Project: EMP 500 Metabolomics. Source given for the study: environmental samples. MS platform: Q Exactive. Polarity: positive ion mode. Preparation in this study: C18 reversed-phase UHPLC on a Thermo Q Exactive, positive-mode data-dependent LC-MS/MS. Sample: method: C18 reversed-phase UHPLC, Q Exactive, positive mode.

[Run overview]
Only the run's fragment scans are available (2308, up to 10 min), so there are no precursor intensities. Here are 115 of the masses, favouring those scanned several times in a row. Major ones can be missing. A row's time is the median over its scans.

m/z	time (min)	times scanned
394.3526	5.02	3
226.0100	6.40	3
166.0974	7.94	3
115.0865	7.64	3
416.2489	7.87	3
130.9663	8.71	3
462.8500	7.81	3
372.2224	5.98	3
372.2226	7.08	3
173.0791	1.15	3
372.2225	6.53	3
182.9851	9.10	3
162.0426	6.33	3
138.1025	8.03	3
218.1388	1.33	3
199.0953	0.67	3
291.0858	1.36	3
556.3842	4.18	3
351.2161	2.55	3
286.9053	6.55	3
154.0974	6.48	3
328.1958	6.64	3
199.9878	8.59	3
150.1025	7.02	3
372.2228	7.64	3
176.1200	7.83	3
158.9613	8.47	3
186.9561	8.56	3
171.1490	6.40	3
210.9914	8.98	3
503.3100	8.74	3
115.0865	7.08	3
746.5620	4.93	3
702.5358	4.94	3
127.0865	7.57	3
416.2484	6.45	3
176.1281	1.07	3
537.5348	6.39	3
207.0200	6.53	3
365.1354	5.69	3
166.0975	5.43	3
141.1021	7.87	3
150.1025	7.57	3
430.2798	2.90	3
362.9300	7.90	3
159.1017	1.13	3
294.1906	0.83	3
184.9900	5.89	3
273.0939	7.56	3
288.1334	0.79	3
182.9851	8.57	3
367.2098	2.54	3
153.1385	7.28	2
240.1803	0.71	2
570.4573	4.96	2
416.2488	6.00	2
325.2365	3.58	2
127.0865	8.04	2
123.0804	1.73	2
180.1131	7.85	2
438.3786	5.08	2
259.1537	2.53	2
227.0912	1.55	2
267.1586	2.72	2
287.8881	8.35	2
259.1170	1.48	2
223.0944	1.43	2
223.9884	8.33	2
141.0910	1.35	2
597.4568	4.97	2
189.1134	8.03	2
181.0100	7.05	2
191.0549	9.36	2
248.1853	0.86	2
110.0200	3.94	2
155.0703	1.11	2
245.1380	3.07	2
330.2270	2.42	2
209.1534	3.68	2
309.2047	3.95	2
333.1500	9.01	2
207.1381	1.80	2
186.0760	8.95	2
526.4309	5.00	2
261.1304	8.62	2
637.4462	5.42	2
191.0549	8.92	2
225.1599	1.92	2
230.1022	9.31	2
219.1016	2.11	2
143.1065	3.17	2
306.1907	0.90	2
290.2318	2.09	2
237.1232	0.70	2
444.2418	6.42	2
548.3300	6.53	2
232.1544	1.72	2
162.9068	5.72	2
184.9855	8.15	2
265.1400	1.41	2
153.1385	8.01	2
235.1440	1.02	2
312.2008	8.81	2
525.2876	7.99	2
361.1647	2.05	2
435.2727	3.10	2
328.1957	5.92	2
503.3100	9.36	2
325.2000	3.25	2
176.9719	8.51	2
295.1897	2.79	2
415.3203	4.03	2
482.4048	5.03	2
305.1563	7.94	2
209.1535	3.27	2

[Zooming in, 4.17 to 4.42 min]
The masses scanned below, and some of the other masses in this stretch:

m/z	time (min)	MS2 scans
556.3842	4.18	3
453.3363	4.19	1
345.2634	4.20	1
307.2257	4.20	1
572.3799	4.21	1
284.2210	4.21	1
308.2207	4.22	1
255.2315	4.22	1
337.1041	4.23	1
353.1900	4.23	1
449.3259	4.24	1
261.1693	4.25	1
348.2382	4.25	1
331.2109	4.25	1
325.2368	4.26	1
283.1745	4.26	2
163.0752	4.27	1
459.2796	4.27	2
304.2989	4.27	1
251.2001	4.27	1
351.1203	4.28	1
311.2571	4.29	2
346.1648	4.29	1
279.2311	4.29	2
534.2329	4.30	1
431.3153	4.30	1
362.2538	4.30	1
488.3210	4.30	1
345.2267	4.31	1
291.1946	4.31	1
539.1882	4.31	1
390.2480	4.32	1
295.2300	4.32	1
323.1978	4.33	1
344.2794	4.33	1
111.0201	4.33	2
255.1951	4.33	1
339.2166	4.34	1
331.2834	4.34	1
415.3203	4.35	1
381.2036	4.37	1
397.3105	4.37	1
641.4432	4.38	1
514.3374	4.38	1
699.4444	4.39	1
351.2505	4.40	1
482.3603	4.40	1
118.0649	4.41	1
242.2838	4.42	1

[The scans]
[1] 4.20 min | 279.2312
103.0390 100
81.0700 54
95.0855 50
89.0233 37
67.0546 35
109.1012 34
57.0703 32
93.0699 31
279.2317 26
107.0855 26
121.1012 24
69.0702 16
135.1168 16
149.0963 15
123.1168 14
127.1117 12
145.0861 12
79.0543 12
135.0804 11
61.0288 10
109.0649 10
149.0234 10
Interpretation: Composition C18H31O2+; not identified further.
Assigned peaks: 57.0703 C4H9+ | 61.0288 C2H5O2+ | 67.0546 C5H7+ | 69.0702 C5H9+ | 79.0543 C6H7+ | 81.0700 C6H9+ | 93.0699 C7H9+ | 95.0855 C7H11+ | 107.0855 C8H11+ | 109.0649 C7H9O+ | 109.1012 C8H13+ | 121.1012 C9H13+ | 123.1168 C9H15+ | 127.1117 C8H15O+ | 135.0804 C9H11O+ | 135.1168 C10H15+ | 149.0963 C10H13O+ | 279.2317 C18H31O2+ precursor

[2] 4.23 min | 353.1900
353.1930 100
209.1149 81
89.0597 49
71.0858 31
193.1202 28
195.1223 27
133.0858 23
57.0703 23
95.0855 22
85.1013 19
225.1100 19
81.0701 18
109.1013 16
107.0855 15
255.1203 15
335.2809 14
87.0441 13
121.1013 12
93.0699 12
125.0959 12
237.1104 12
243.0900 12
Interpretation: By mass alone: 133.0858 C6H13O3+, 121.1013 C9H13+, 109.1013 C8H13+, 107.0855 C8H11+, 95.0855 C7H11+, 93.0699 C7H9+, 89.0597 C4H9O2+, 87.0441 C4H7O2+, 85.1013 C6H13+, 81.0701 C6H9+, 71.0858 C5H11+, 57.0703 C4H9+. No confident formula. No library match.

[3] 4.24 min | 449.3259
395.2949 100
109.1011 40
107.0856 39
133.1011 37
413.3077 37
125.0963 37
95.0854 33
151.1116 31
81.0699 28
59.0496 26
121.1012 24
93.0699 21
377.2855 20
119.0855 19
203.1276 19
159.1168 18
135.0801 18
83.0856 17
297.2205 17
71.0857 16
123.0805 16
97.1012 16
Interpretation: Best ion formula, uncertain: C27H45O5+.
Possible structures for C27H44O5 [M+H]+ (probability): 2-Deoxyecdysone, CC(C(O)CCC(C)(C)O)C1CCC2(O)C3=CC(=O)C4CC(O)CCC4(C)C3CCC12C, p=12% | 22-Deoxyecdysone, CC(CCCC(C)(C)O)C1CCC2(O)C3=CC(=O)C4CC(O)C(O)CC4(C)C3CCC12C, p=6% | 1-alpha 23,25,26-trihydroxy vitamin D3, C=C1C(=CC=C2CCCC3(C)C2CCC3C(C)CC(O)CC(C)(O)CO)CC(O)CC1O, p=5% | other, p=77%
Assigned peaks: 59.0496 C3H7O+ | 71.0857 C5H11+ | 81.0699 C6H9+ | 83.0856 C6H11+ | 93.0699 C7H9+ | 95.0854 C7H11+ | 97.1012 C7H13+ | 107.0856 C8H11+ | 109.1011 C8H13+ | 119.0855 C9H11+ | 121.1012 C9H13+ | 123.0805 C8H11O+ | 125.0963 C8H13O+ | 133.1011 C10H13+ | 135.0801 C9H11O+ | 151.1116 C10H15O+ | 159.1168 C12H15+ | 203.1276 C10H19O4+ | 377.2855 C27H37O+ | 395.2949 C27H39O2+ loss of 3 H2O

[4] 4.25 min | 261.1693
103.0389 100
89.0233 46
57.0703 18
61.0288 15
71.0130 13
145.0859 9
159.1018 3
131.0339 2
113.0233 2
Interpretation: Likely formula C13H24O5 ([M+H]+, ion C13H25O5+).
Assigned peaks: 57.0703 C4H9+ | 61.0288 C2H5O2+ | 71.0130 C3H3O2+ | 89.0233 C3H5O3+ | 103.0389 C4H7O3+ | 145.0859 C7H13O3+

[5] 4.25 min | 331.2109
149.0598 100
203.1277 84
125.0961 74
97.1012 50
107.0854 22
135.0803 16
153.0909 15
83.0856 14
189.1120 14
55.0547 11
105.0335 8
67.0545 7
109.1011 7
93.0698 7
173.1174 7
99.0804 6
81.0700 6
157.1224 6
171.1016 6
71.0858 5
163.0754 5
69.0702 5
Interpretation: Best ion formula, uncertain: C17H31O6+. The call may need more than this one scan.
Assigned peaks: 55.0547 C4H7+ | 67.0545 C5H7+ | 69.0702 C5H9+ | 71.0858 C5H11+ | 81.0700 C6H9+ | 83.0856 C6H11+ | 93.0698 C7H9+ | 97.1012 C7H13+ | 99.0804 C6H11O+ | 105.0335 C7H5O+ | 107.0854 C8H11+ | 109.1011 C8H13+ | 125.0961 C8H13O+ | 135.0803 C9H11O+ | 149.0598 C9H9O2+ | 153.0909 C9H13O2+ | 157.1224 C9H17O2+ | 163.0754 C10H11O2+ | 171.1016 C9H15O3+ | 173.1174 C9H17O3+ | 189.1120 C9H17O4+ | 203.1277 C10H19O4+

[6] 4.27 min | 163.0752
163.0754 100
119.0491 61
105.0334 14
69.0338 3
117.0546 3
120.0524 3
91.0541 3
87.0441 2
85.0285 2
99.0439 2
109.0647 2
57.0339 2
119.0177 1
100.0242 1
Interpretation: Composition C10H11O2+; not identified further. May be an in-source fragment.
Assigned peaks: 69.0338 C4H5O+ loss of C6H6O | 91.0541 C7H7+ loss of C3H4O2 | 105.0334 C7H5O+ loss of C3H6O | 119.0491 C8H7O+ loss of C2H4O | 163.0754 C10H11O2+ precursor

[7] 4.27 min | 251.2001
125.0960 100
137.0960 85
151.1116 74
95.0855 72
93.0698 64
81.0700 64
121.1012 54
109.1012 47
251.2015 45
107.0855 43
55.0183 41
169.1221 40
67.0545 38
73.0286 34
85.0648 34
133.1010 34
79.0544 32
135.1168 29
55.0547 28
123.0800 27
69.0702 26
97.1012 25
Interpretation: Composition C16H27O2+; not identified further.
Assigned peaks: 55.0183 C3H3O+ | 55.0547 C4H7+ | 67.0545 C5H7+ | 69.0702 C5H9+ | 73.0286 C3H5O2+ | 79.0544 C6H7+ | 81.0700 C6H9+ | 85.0648 C5H9O+ | 93.0698 C7H9+ | 95.0855 C7H11+ | 97.1012 C7H13+ | 107.0855 C8H11+ | 109.1012 C8H13+ | 121.1012 C9H13+ | 123.0800 C8H11O+ | 125.0960 C8H13O+ | 133.1010 C10H13+ | 135.1168 C10H15+ | 137.0960 C9H13O+ | 151.1116 C10H15O+ | 169.1221 C10H17O2+ loss of C6H10 | 251.2015 C16H27O2+ precursor

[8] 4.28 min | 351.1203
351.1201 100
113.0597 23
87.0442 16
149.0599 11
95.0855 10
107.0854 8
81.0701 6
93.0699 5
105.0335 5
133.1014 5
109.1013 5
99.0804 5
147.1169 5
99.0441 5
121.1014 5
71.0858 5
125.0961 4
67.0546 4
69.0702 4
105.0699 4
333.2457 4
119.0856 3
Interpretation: Likely formula C19H20O5 ([M+Na]+, ion C19H20NaO5+). Another ion of the same compound would help confirm this.
Assigned peaks: 67.0546 C5H7+ | 69.0702 C5H9+ | 71.0858 C5H11+ | 81.0701 C6H9+ | 87.0442 C4H7O2+ | 93.0699 C7H9+ | 95.0855 C7H11+ | 99.0441 C5H7O2+ | 99.0804 C6H11O+ | 105.0335 C7H5O+ | 105.0699 C8H9+ | 107.0854 C8H11+ | 109.1013 C8H13+ | 113.0597 C6H9O2+ | 119.0856 C9H11+ | 121.1014 C9H13+ | 125.0961 C8H13O+ | 133.1014 C10H13+ | 147.1169 C11H15+ | 149.0599 C9H9O2+ | 351.1201 C19H20NaO5+ precursor

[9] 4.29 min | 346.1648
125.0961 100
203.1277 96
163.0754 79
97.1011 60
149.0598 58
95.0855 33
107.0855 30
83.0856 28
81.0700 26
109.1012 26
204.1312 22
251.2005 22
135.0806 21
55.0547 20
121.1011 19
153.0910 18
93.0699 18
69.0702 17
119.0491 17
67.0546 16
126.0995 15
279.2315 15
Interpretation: Comes out with scan 8, and together they fit one molecule, C19H20O5, as [M+Na]+ there and [M+NH4]+ here. [M+NH4]+ of C19H20O5; a weak lead is 2-(2-benzoyloxyethoxy)ethyl 4-methylbenzoate, Cc1ccc(C(=O)OCCOCCOC(=O)c2ccccc2)cc1 or something close to it.
Possible structures for C19H20O5 [M+NH4]+ (probability): 2-(2-benzoyloxyethoxy)ethyl 4-methylbenzoate, Cc1ccc(C(=O)OCCOCCOC(=O)c2ccccc2)cc1, p=38% | other, p=62%
Assigned peaks: 55.0547 C4H7+ | 67.0546 C5H7+ | 69.0702 C5H9+ | 81.0700 C6H9+ | 83.0856 C6H11+ | 93.0699 C7H9+ | 95.0855 C7H11+ | 97.1011 C7H13+ | 107.0855 C8H11+ | 109.1012 C8H13+ | 119.0491 C8H7O+ | 121.1011 C9H13+ | 125.0961 C8H13O+ | 135.0806 C9H11O+ | 149.0598 C9H9O2+ | 153.0910 C9H13O2+ | 163.0754 C10H11O2+ | 203.1277 C10H19O4+

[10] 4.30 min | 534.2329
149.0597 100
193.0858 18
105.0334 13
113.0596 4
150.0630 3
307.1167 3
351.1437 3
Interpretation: Likely formula C27H32O10 ([M+NH4]+, ion C27H36NO10+). Class: Benzene and substituted derivatives.
Possible structures for C27H32O10 [M+NH4]+ (probability): O=C(CCCC(=O)OCCOCCOC(=O)c1ccccc1)OCCOCCOC(=O)c1ccccc1 (in silico), p=20% | other, p=80%
Assigned peaks: 105.0334 C7H5O+ | 113.0596 C6H9O2+ | 149.0597 C9H9O2+ | 193.0858 C11H13O3+

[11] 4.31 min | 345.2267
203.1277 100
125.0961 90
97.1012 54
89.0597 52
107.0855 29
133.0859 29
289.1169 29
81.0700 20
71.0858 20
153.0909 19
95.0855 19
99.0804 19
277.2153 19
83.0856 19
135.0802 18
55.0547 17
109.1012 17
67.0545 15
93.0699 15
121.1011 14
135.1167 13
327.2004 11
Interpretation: Likely formula C18H32O6 ([M+H]+, ion C18H33O6+).
Assigned peaks: 55.0547 C4H7+ | 67.0545 C5H7+ | 71.0858 C5H11+ | 81.0700 C6H9+ | 83.0856 C6H11+ | 89.0597 C4H9O2+ | 93.0699 C7H9+ | 95.0855 C7H11+ | 97.1012 C7H13+ | 99.0804 C6H11O+ | 107.0855 C8H11+ | 109.1012 C8H13+ | 121.1011 C9H13+ | 125.0961 C8H13O+ | 133.0859 C6H13O3+ | 135.0802 C9H11O+ | 135.1167 C10H15+ | 153.0909 C9H13O2+ | 203.1277 C10H19O4+

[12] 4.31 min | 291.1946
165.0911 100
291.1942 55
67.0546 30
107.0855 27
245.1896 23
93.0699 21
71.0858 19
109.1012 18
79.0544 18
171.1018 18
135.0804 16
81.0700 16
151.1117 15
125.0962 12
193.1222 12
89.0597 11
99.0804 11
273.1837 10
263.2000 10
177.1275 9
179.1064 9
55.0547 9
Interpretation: Composition C18H27O3+; not identified further.
Assigned peaks: 55.0547 C4H7+ | 67.0546 C5H7+ | 71.0858 C5H11+ | 79.0544 C6H7+ | 81.0700 C6H9+ | 93.0699 C7H9+ | 99.0804 C6H11O+ | 107.0855 C8H11+ | 109.1012 C8H13+ | 125.0962 C8H13O+ | 135.0804 C9H11O+ | 151.1117 C10H15O+ | 165.0911 C10H13O2+ | 171.1018 C9H15O3+ | 177.1275 C12H17O+ | 179.1064 C11H15O2+ | 193.1222 C12H17O2+ loss of C6H10O | 245.1896 C17H25O+ loss of CH2O2 | 263.2000 C17H27O2+ loss of CO | 273.1837 C18H25O2+ loss of H2O | 291.1942 C18H27O3+ precursor

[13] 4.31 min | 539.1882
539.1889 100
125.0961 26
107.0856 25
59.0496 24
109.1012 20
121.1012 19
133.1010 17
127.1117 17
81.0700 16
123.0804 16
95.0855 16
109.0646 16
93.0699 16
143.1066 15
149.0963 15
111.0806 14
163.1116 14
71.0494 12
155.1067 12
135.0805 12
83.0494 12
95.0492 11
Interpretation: Appears at about the same time as scan 10, and together they fit one molecule, C27H32O10, as [M+NH4]+ there and [M+Na]+ here. That would make the ion C27H32NaO10+.
Assigned peaks: 59.0496 C3H7O+ | 71.0494 C4H7O+ | 81.0700 C6H9+ | 83.0494 C5H7O+ | 93.0699 C7H9+ | 95.0492 C6H7O+ | 95.0855 C7H11+ | 107.0856 C8H11+ | 109.0646 C7H9O+ | 109.1012 C8H13+ | 111.0806 C7H11O+ | 121.1012 C9H13+ | 123.0804 C8H11O+ | 125.0961 C8H13O+ | 127.1117 C8H15O+ | 133.1010 C10H13+ | 135.0805 C9H11O+ | 143.1066 C8H15O2+ | 149.0963 C10H13O+ | 155.1067 C9H15O2+ | 163.1116 C11H15O+ | 539.1889 C27H32NaO10+ precursor

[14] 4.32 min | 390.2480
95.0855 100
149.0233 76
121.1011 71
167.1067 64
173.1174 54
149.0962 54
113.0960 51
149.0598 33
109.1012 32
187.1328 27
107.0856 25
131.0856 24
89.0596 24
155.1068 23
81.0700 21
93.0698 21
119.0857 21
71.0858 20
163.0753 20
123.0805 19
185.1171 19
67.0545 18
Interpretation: Likely formula C19H32O7 ([M+NH4]+, ion C19H36NO7+).
Assigned peaks: 67.0545 C5H7+ | 71.0858 C5H11+ | 81.0700 C6H9+ | 89.0596 C4H9O2+ | 93.0698 C7H9+ | 95.0855 C7H11+ | 107.0856 C8H11+ | 109.1012 C8H13+ | 113.0960 C7H13O+ | 119.0857 C9H11+ | 121.1011 C9H13+ | 123.0805 C8H11O+ | 131.0856 C10H11+ | 149.0233 C8H5O3+ | 149.0598 C9H9O2+ | 149.0962 C10H13O+ | 155.1068 C9H15O2+ | 163.0753 C10H11O2+ | 167.1067 C10H15O2+ | 173.1174 C9H17O3+ | 185.1171 C10H17O3+ | 187.1328 C10H19O3+

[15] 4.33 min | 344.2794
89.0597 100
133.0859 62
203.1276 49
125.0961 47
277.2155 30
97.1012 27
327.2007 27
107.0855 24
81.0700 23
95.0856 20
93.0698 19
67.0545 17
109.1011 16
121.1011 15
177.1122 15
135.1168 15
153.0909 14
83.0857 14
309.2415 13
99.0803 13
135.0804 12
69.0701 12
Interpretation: Likely formula C19H34O4 ([M+NH4]+, ion C19H38NO4+).
Assigned peaks: 67.0545 C5H7+ | 69.0701 C5H9+ | 81.0700 C6H9+ | 83.0857 C6H11+ | 93.0698 C7H9+ | 95.0856 C7H11+ | 97.1012 C7H13+ | 99.0803 C6H11O+ | 107.0855 C8H11+ | 109.1011 C8H13+ | 121.1011 C9H13+ | 125.0961 C8H13O+ | 135.0804 C9H11O+ | 135.1168 C10H15+ | 153.0909 C9H13O2+ | 203.1276 C10H19O4+ | 277.2155 C18H29O2+ | 309.2415 C19H33O3+ loss of H2O + NH3

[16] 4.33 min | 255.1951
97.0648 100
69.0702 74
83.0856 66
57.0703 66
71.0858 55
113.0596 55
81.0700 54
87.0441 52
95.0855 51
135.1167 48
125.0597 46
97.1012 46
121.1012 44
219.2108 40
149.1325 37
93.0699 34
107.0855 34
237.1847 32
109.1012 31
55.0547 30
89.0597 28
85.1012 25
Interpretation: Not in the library, but it fragments like FA 14:1 offset by +27.9949 = +CO. Likely C15H26O3, observed as [M+H]+. Treat the relationship as a lead only.
Assigned peaks: 55.0547 C4H7+ | 57.0703 C4H9+ | 69.0702 C5H9+ | 71.0858 C5H11+ | 81.0700 C6H9+ | 83.0856 C6H11+ | 85.1012 C6H13+ | 87.0441 C4H7O2+ | 93.0699 C7H9+ | 95.0855 C7H11+ | 97.0648 C6H9O+ | 97.1012 C7H13+ | 107.0855 C8H11+ | 109.1012 C8H13+ | 113.0596 C6H9O2+ | 121.1012 C9H13+ | 125.0597 C7H9O2+ | 135.1167 C10H15+ | 149.1325 C11H17+ | 237.1847 C15H25O2+ loss of H2O

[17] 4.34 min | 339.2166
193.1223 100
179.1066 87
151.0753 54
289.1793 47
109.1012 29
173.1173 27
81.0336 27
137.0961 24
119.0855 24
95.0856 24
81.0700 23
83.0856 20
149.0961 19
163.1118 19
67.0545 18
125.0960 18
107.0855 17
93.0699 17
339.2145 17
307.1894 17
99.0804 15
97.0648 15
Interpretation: Likely formula C19H30O5 ([M+H]+, ion C19H31O5+).
Assigned peaks: 67.0545 C5H7+ | 81.0336 C5H5O+ | 81.0700 C6H9+ | 83.0856 C6H11+ | 93.0699 C7H9+ | 95.0856 C7H11+ | 97.0648 C6H9O+ | 99.0804 C6H11O+ | 107.0855 C8H11+ | 109.1012 C8H13+ | 119.0855 C9H11+ | 125.0960 C8H13O+ | 137.0961 C9H13O+ | 149.0961 C10H13O+ | 151.0753 C9H11O2+ | 163.1118 C11H15O+ | 173.1173 C9H17O3+ | 179.1066 C11H15O2+ | 193.1223 C12H17O2+ | 289.1793 C18H25O3+ | 307.1894 C18H27O4+ loss of CH4O | 339.2145 C19H31O5+ precursor

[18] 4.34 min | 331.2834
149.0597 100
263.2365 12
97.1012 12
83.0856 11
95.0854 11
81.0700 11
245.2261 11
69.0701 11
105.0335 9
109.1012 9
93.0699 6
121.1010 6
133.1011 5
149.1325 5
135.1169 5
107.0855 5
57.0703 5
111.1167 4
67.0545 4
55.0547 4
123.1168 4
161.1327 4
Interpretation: Likely formula C19H38O4 ([M+H]+, ion C19H39O4+).

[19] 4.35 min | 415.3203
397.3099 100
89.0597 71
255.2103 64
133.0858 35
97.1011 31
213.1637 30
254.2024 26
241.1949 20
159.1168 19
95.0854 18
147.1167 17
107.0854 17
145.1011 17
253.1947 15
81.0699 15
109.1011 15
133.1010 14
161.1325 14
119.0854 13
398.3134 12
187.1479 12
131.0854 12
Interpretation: Composition C27H43O3+; not identified further. Class: Steroids and steroid derivatives.
Assigned peaks: 81.0699 C6H9+ | 95.0854 C7H11+ | 97.1011 C7H13+ | 107.0854 C8H11+ | 109.1011 C8H13+ | 119.0854 C9H11+ | 131.0854 C10H11+ | 133.1010 C10H13+ | 145.1011 C11H13+ | 147.1167 C11H15+ | 159.1168 C12H15+ | 161.1325 C12H17+ | 187.1479 C14H19+ | 213.1637 C16H21+ | 241.1949 C18H25+ | 253.1947 C19H25+ | 254.2024 C19H26+• | 255.2103 C19H27+ | 397.3099 C27H41O2+ loss of H2O

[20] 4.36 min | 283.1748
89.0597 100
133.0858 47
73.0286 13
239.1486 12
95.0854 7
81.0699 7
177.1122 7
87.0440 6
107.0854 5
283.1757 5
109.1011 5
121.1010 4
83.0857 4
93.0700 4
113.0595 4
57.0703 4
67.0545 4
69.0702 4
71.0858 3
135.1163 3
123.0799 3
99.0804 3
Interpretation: Formula C12H26O7, ion [M+H]+. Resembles Hexaethylene glycol (OCCOCCOCCOCCOCCOCCO) but not peak for peak; possibly an isomer. Class: Organic oxygen compounds > Organooxygen compounds.
Assigned peaks: 87.0440 C4H7O2+ | 89.0597 C4H9O2+ | 133.0858 C6H13O3+ | 177.1122 C8H17O4+ | 239.1486 C10H23O6+ loss of C2H4O | 283.1757 C12H27O7+ precursor

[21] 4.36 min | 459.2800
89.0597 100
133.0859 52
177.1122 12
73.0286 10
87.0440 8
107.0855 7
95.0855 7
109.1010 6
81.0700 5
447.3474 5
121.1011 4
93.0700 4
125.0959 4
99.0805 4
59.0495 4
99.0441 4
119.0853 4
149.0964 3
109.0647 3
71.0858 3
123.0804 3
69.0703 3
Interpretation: [M+H]+ of C20H42O11; best candidate, uncertain: decaethylene glycol, OCCOCCOCCOCCOCCOCCOCCOCCOCCOCCO. Class: Organooxygen compounds.
Possible structures for C20H42O11 [M+H]+ (probability): decaethylene glycol, OCCOCCOCCOCCOCCOCCOCCOCCOCCOCCO, p=63% | other, p=37%
Assigned peaks: 73.0286 C3H5O2+ | 81.0700 C6H9+ | 87.0440 C4H7O2+ | 89.0597 C4H9O2+ | 93.0700 C7H9+ | 95.0855 C7H11+ | 99.0805 C6H11O+ | 107.0855 C8H11+ | 109.1010 C8H13+ | 121.1011 C9H13+ | 125.0959 C8H13O+ | 133.0859 C6H13O3+ | 177.1122 C8H17O4+

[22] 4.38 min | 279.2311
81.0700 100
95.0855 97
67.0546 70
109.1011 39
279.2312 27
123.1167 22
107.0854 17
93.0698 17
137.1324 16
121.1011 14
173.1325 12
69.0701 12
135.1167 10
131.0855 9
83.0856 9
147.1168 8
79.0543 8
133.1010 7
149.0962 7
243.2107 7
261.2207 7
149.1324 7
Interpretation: Composition C18H31O2+; not identified further. Class: Fatty Acyls.
Assigned peaks: 67.0546 C5H7+ | 69.0701 C5H9+ | 79.0543 C6H7+ | 81.0700 C6H9+ | 83.0856 C6H11+ | 93.0698 C7H9+ | 95.0855 C7H11+ | 107.0854 C8H11+ | 109.1011 C8H13+ | 121.1011 C9H13+ | 123.1167 C9H15+ | 131.0855 C10H11+ | 133.1010 C10H13+ | 135.1167 C10H15+ | 137.1324 C10H17+ | 147.1168 C11H15+ | 149.0962 C10H13O+ | 149.1324 C11H17+ | 243.2107 C18H27+ loss of 2 H2O | 261.2207 C18H29O+ loss of H2O | 279.2312 C18H31O2+ precursor

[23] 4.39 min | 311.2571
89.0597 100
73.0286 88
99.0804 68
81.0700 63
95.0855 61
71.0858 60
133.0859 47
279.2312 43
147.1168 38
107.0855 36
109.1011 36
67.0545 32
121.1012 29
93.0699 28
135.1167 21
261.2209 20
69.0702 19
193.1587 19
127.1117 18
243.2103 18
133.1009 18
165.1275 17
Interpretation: Composition C19H35O3+; not identified further.
Assigned peaks: 67.0545 C5H7+ | 69.0702 C5H9+ | 71.0858 C5H11+ | 73.0286 C3H5O2+ | 81.0700 C6H9+ | 93.0699 C7H9+ | 95.0855 C7H11+ | 99.0804 C6H11O+ | 107.0855 C8H11+ | 109.1011 C8H13+ | 121.1012 C9H13+ | 127.1117 C8H15O+ | 133.1009 C10H13+ | 135.1167 C10H15+ | 147.1168 C11H15+ | 165.1275 C11H17O+ | 193.1587 C13H21O+ | 243.2103 C18H27+ | 261.2209 C18H29O+ | 279.2312 C18H31O2+ loss of CH4O

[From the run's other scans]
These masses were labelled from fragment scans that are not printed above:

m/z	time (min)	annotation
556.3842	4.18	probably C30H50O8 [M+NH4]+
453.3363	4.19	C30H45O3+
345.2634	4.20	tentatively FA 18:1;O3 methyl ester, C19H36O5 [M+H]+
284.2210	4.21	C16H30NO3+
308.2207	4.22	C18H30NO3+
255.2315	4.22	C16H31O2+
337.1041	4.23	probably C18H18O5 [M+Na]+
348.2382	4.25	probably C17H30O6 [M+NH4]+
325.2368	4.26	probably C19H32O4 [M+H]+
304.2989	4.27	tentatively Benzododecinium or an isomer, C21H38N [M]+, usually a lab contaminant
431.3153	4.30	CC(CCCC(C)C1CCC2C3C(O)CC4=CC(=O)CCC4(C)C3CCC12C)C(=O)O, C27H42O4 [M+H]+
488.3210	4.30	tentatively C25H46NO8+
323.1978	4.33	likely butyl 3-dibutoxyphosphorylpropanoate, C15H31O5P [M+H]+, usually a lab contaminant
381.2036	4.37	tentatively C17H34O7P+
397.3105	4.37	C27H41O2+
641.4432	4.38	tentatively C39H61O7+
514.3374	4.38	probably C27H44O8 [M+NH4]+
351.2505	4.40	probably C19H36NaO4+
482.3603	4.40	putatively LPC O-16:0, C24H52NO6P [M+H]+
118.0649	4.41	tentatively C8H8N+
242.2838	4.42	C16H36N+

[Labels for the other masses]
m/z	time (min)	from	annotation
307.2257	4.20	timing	probably [M+H-H2O]+ of the molecule that gives 325.2368 (C19H32O4)
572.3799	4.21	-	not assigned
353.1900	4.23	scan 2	not assigned
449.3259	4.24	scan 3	tentatively C27H45O5+
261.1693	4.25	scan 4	probably C13H24O5 [M+H]+
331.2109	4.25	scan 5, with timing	probably [M+H]+ of the molecule that gives 348.2382 (C17H30O6)
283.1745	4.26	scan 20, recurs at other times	tentatively Hexaethylene glycol or an isomer, C12H26O7 [M+H]+, usually a lab contaminant (perhaps background, or a peak's tail)
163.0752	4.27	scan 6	C10H11O2+
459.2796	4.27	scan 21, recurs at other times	tentatively decaethylene glycol, C20H42O11 [M+H]+, usually a lab contaminant (perhaps background, or a peak's tail)
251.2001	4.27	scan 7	C16H27O2+
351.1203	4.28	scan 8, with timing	probably [M+Na]+ of the molecule that gives 346.1648 (tentatively 2-(2-benzoyloxyethoxy)ethyl 4-methylbenzoate or an isomer), usually a lab contaminant
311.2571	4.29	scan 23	C19H35O3+
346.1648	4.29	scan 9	tentatively 2-(2-benzoyloxyethoxy)ethyl 4-methylbenzoate or an isomer, C19H20O5 [M+NH4]+, usually a lab contaminant
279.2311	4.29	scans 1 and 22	C18H31O2+
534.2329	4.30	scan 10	probably C27H32O10 [M+NH4]+
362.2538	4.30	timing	probably [M+NH4]+ of the molecule that gives 345.2267 (C18H32O6)
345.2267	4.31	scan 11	probably C18H32O6 [M+H]+
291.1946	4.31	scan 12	C18H27O3+
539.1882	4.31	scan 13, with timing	probably [M+Na]+ of the molecule that gives 534.2329 (C27H32O10)
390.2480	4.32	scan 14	probably C19H32O7 [M+NH4]+
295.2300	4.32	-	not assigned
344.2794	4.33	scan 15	probably C19H34O4 [M+NH4]+
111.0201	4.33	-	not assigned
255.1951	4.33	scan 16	probably C15H26O3 [M+H]+
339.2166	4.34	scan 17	probably C19H30O5 [M+H]+
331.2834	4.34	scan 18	probably C19H38O4 [M+H]+
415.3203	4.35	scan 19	C27H43O3+
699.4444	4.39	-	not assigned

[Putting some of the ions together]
- At 4.25 min, 2 masses probably come from one molecule, C17H30O6: 348.2382 [M+NH4]+ and 331.2109 [M+H]+.
- At 4.26 min, 2 masses probably come from one molecule, C19H32O4: 325.2368 [M+H]+ and 307.2257 [M+H-H2O]+.
- At 4.29 min, 2 masses probably come from one molecule, tentatively 2-(2-benzoyloxyethoxy)ethyl 4-methylbenzoate or an isomer (C19H20O5), usually a lab contaminant: 346.1648 [M+NH4]+ and 351.1203 [M+Na]+.
- At 4.30 min, 2 masses probably come from one molecule, C27H32O10: 534.2329 [M+NH4]+ and 539.1882 [M+Na]+.
- At 4.31 min, 2 masses probably come from one molecule, C18H32O6: 345.2267 [M+H]+ and 362.2538 [M+NH4]+.